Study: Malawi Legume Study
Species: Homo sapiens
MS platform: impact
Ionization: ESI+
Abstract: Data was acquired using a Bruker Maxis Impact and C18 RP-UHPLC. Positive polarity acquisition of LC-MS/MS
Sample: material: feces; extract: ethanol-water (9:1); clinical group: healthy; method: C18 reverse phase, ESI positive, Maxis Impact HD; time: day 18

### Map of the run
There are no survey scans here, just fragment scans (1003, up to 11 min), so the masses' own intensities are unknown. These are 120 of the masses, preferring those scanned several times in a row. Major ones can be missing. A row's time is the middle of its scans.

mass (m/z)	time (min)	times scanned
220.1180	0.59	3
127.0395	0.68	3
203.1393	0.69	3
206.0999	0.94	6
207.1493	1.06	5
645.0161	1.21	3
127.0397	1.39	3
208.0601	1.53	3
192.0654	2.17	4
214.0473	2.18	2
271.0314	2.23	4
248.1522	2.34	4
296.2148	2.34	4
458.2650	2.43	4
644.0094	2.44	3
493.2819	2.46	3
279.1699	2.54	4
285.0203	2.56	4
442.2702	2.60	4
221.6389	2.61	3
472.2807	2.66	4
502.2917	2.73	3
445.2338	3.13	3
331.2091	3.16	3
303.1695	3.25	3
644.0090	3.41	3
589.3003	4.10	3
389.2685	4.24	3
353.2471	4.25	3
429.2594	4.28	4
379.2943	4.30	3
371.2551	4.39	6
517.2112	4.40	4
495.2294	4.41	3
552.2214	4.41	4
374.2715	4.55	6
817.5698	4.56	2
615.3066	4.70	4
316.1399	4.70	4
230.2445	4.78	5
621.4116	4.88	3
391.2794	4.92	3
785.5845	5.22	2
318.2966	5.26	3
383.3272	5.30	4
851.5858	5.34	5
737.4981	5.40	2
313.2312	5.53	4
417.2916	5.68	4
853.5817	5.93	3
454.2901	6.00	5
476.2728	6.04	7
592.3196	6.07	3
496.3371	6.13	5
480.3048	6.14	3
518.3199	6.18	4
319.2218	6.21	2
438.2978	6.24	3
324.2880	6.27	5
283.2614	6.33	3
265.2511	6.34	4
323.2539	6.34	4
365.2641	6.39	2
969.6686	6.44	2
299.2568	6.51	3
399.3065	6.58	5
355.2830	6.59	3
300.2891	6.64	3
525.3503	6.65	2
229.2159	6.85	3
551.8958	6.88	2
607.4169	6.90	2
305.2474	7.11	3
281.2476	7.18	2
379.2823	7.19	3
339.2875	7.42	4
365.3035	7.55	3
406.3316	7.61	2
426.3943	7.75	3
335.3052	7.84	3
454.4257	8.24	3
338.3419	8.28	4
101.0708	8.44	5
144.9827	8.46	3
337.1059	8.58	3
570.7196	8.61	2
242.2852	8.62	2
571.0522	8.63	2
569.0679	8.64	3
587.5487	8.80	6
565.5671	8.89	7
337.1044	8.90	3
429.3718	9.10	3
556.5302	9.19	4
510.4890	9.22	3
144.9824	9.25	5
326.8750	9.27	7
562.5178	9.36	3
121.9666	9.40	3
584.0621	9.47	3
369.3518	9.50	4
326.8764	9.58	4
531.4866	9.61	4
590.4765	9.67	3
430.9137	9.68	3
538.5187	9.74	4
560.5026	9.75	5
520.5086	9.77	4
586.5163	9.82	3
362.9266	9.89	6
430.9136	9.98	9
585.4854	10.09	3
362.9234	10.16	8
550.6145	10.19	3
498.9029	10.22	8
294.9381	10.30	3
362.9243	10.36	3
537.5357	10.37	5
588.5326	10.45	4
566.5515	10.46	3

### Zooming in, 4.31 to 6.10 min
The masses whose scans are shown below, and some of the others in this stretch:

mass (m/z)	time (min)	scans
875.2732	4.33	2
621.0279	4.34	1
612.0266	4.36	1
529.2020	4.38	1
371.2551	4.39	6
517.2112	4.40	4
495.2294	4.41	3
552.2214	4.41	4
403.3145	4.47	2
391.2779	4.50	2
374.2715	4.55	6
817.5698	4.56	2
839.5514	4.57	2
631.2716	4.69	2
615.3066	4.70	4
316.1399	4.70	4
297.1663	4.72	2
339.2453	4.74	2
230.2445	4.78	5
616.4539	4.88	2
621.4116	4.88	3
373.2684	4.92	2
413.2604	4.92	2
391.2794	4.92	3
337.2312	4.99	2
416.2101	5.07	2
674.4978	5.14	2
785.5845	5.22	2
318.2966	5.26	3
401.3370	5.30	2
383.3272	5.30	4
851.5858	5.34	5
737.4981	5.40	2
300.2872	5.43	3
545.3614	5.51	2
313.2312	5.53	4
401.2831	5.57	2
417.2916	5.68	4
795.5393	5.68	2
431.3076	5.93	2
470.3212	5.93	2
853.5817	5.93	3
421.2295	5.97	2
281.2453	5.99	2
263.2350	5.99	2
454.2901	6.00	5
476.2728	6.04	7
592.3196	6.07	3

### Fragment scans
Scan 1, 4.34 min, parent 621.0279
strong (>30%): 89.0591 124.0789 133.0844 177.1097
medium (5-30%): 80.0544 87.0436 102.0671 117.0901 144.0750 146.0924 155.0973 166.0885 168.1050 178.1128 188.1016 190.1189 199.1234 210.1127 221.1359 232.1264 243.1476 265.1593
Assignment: Low-mass fragments fit 89.0591 C4H9O2+, 87.0436 C4H7O2+.

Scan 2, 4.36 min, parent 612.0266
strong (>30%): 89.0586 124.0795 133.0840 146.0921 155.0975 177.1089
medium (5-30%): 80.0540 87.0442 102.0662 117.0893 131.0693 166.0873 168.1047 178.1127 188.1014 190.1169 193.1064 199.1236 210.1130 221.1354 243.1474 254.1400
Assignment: Low-mass fragments fit 89.0586 C4H9O2+, 87.0442 C4H7O2+.

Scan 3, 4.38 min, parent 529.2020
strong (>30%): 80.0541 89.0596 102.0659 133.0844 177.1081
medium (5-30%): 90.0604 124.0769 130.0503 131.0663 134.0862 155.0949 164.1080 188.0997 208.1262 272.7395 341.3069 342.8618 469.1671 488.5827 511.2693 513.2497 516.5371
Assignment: Low-mass fragments fit 164.1080 C10H14NO+, 130.0503 C5H8NO3+, 124.0769 C7H10NO+, 89.0596 C4H9O2+.

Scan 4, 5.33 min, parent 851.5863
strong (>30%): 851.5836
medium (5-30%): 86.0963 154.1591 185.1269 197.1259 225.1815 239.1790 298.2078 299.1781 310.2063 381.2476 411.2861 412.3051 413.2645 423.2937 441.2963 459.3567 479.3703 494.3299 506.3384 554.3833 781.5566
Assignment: Low-mass fragments fit 154.1591 C10H20N+, 86.0963 C5H12N+.

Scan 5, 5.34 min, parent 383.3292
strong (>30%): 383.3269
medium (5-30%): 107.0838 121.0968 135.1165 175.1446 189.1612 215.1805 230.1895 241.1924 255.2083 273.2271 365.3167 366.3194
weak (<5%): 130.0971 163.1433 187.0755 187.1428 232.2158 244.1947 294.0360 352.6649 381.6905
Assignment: Tentative formulas, best first: C22H43N2O3+, score 0.67. If right, neutral C22H42N2O3, [M+H]+. If C22H43N2O3+: fragment formulas: 365.3167 C22H41N2O2+, 255.2083 C14H27N2O2+, 241.1924 C13H25N2O2+, 189.1612 C9H21N2O2+, 187.1428 C9H19N2O2+, 175.1446 C8H19N2O2+, 163.1433 C7H19N2O2+, 135.1165 C10H15+, 121.0968 C4H13N2O2+. Mass differences fit H2O to 365.3167.

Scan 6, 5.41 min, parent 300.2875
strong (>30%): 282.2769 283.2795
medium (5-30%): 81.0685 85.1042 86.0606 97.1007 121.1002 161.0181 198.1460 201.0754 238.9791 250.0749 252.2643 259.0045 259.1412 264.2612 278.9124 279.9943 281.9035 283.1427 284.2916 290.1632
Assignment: Ion formula C18H38NO2+; adduct and structure open. This scan alone may not settle the call.

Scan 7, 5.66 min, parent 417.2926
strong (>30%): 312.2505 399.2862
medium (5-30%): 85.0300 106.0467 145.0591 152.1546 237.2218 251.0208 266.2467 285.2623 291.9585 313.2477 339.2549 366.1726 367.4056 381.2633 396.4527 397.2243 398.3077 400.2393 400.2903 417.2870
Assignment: Tentative composition C21H41N2O6+. This scan alone may not settle the call.

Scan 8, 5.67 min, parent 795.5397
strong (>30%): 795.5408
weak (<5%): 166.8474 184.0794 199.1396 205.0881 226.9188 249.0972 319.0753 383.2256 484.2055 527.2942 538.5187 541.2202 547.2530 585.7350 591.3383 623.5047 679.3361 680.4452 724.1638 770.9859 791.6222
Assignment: Tentative composition C39H80NaO14+. This ion alone may not settle the call.

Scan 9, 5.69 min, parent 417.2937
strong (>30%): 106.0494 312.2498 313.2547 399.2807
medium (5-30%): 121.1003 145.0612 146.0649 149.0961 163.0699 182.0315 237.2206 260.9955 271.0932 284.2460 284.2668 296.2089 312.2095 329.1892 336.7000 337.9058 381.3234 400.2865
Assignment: Mass differences fit H2O to 399.2807. Low-mass fragments fit 106.0494 C3H8NO3+.

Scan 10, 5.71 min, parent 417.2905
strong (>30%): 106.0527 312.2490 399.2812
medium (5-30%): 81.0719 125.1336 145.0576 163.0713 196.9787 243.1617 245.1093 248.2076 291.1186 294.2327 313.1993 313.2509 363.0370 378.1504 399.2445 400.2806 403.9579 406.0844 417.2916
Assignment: Mass differences fit H2O to 399.2812. Low-mass fragments fit 125.1336 C9H17+.

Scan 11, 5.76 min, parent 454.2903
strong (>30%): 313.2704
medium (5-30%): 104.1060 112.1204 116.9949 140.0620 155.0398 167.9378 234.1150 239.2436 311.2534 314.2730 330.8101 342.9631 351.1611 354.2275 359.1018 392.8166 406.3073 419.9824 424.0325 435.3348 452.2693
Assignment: Ion formula C21H45NO7P+; adduct and structure open. This scan alone may not settle the call.

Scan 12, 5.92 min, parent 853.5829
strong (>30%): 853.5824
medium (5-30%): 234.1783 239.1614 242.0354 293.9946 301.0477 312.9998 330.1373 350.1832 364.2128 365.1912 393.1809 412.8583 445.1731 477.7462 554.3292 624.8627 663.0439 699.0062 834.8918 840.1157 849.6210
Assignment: Tentative composition C42H86NaO15+. This ion alone may not settle the call.

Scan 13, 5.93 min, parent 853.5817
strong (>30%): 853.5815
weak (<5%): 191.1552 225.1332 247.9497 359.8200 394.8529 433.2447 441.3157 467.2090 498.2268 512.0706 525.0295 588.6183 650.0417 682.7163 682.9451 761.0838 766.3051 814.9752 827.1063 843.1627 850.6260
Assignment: Tentative composition C42H86NaO15+. This ion alone may not settle the call.

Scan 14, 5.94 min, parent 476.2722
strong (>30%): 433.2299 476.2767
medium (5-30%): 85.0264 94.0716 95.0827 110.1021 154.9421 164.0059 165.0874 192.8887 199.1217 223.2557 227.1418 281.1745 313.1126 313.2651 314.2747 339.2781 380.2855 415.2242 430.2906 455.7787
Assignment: A weak lead: LPE 16:0, C21H44NO7P, [M+Na]+. This scan alone may not settle the call.
Assigned peaks:
- 85.0264 = C2H6NaO2+
- 165.0874 = C8H14NaO2+
- 415.2242 = C19H37NaO6P+ (loss of C2H7NO)
- 433.2299 = C19H39NaO7P+ (loss of C2H5N)
- 476.2767 = C21H44NNaO7P+ (precursor)

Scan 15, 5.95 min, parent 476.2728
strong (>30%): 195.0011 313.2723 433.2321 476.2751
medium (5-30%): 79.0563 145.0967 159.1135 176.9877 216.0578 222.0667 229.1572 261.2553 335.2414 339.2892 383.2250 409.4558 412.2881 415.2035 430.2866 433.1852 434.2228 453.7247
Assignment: Probably LPE 16:0, C21H44NO7P, as [M+Na]+.
Assigned peaks:
- 313.2723 = C19H37O3+
- 339.2892 = C19H40NaO3+
- 433.2321 = C19H39NaO7P+ (loss of C2H5N)
- 476.2751 = C21H44NNaO7P+ (precursor)

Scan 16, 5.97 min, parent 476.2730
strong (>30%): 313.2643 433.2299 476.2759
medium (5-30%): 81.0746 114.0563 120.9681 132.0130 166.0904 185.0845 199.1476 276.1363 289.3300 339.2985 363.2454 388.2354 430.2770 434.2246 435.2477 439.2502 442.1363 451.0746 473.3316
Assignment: A weak lead: LPE 16:0, C21H44NO7P, [M+Na]+. This scan alone may not settle the call.
Assigned peaks:
- 120.9681 = C2H2O4P+
- 199.1476 = C15H19+
- 276.1363 = C12H23NO4P+
- 433.2299 = C19H39NaO7P+ (loss of C2H5N)
- 434.2246 = C18H38NNaO7P+ (loss of C3H6)
- 476.2759 = C21H44NNaO7P+ (precursor)

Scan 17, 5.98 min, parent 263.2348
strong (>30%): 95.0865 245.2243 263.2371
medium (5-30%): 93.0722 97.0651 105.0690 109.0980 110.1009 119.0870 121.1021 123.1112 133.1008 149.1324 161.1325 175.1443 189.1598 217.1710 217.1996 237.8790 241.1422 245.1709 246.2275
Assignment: Ion formula C18H31O+; adduct and structure open. This scan alone may not settle the call.

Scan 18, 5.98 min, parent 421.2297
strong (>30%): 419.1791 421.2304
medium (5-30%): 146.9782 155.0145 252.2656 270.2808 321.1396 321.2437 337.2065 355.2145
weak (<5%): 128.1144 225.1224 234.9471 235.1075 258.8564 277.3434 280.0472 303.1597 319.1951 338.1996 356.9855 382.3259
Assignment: Tentative composition C18H39NaO7P+. This scan alone may not settle the call.

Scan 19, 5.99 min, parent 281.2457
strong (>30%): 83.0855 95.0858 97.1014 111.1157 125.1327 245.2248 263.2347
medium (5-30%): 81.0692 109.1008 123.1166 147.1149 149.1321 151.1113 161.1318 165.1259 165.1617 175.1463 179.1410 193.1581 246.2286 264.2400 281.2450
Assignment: Ion C18H33O2+, likely [M+H]+ of C18H32O2; structure open. Likely class: Fatty Acyls.
Assigned peaks:
- 81.0692 = C6H9+
- 83.0855 = C6H11+
- 95.0858 = C7H11+
- 97.1014 = C7H13+
- 109.1008 = C8H13+
- 111.1157 = C8H15+
- 123.1166 = C9H15+
- 125.1327 = C9H17+
- 149.1321 = C11H17+
- 151.1113 = C10H15O+
- 193.1581 = C13H21O+ (loss of C5H12O)
- 245.2248 = C18H29+ (loss of 2 H2O)
- 281.2450 = C18H33O2+ (precursor)

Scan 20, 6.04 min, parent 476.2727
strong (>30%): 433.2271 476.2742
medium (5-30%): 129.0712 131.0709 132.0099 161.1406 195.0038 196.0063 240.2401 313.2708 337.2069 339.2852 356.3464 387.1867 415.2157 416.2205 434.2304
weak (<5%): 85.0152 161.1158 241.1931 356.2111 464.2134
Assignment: Tentative composition C21H44NNaO7P+.

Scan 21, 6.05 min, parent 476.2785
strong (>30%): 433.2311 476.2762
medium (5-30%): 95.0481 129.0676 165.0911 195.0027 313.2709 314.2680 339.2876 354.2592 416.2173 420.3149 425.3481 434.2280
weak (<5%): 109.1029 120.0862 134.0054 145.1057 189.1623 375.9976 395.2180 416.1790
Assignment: A weak lead: LPE 16:0, C21H44NO7P, [M+Na]+. This scan alone may not settle the call.
Assigned peaks:
- 95.0481 = C6H7O+
- 165.0911 = C10H13O2+
- 195.0027 = C3H9NaO6P+
- 314.2680 = C18H36NO3+
- 339.2876 = C19H40NaO3+
- 354.2592 = C18H37NNaO4+
- 416.2173 = C18H36NNaO6P+ (loss of C3H8O)
- 433.2311 = C19H39NaO7P+ (loss of C2H5N)
- 434.2280 = C18H38NNaO7P+ (loss of C3H6)
- 476.2762 = C21H44NNaO7P+ (precursor)

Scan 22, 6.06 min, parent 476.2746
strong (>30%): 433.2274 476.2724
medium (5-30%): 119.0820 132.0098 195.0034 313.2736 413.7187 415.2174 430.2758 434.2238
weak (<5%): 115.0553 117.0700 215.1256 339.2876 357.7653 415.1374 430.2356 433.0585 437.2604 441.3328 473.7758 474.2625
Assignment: Ion formula C21H44NNaO7P+; adduct and structure open.

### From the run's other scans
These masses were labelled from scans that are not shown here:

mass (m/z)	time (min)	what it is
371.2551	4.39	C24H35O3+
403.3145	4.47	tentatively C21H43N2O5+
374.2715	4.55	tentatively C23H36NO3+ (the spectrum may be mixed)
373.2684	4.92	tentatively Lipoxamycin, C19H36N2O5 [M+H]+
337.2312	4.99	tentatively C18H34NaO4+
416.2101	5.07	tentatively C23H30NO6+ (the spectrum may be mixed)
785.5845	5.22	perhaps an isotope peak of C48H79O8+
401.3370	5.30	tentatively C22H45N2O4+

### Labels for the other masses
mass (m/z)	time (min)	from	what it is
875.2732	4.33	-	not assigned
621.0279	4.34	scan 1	not assigned
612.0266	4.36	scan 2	not assigned
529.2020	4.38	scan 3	not assigned
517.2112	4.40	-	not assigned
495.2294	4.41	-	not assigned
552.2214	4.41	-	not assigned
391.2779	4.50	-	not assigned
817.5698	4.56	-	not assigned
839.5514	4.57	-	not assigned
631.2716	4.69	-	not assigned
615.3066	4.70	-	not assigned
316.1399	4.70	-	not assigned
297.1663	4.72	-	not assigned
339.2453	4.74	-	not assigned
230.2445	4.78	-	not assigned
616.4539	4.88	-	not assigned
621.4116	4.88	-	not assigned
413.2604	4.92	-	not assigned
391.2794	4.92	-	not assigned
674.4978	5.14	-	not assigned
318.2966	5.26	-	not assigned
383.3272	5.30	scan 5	not assigned
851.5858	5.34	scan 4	not assigned
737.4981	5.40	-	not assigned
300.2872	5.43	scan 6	probably C18H38NO2+
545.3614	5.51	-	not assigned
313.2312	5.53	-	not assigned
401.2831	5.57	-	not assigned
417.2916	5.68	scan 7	tentatively C21H41N2O6+
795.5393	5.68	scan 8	tentatively C39H80NaO14+
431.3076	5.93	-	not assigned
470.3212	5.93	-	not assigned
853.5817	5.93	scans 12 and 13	tentatively C42H86NaO15+
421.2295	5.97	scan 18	tentatively C18H39NaO7P+
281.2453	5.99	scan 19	probably C18H32O2 [M+H]+
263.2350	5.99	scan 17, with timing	probably [M+H-H2O]+ of the molecule that gives 281.2453 (C18H32O2)
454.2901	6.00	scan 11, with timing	probably [M+H]+ of the molecule that gives 476.2728 (likely LPE 16:0)
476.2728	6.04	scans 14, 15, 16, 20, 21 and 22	likely LPE 16:0, C21H44NO7P [M+Na]+
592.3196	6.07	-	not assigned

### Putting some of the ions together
- At 5.99 min, 2 masses probably come from one molecule, C18H32O2: 281.2453 [M+H]+ and 263.2350 [M+H-H2O]+.
- At 6.04 min, 2 masses probably come from one molecule, likely LPE 16:0 (C21H44NO7P): 476.2728 [M+Na]+ and 454.2901 [M+H]+.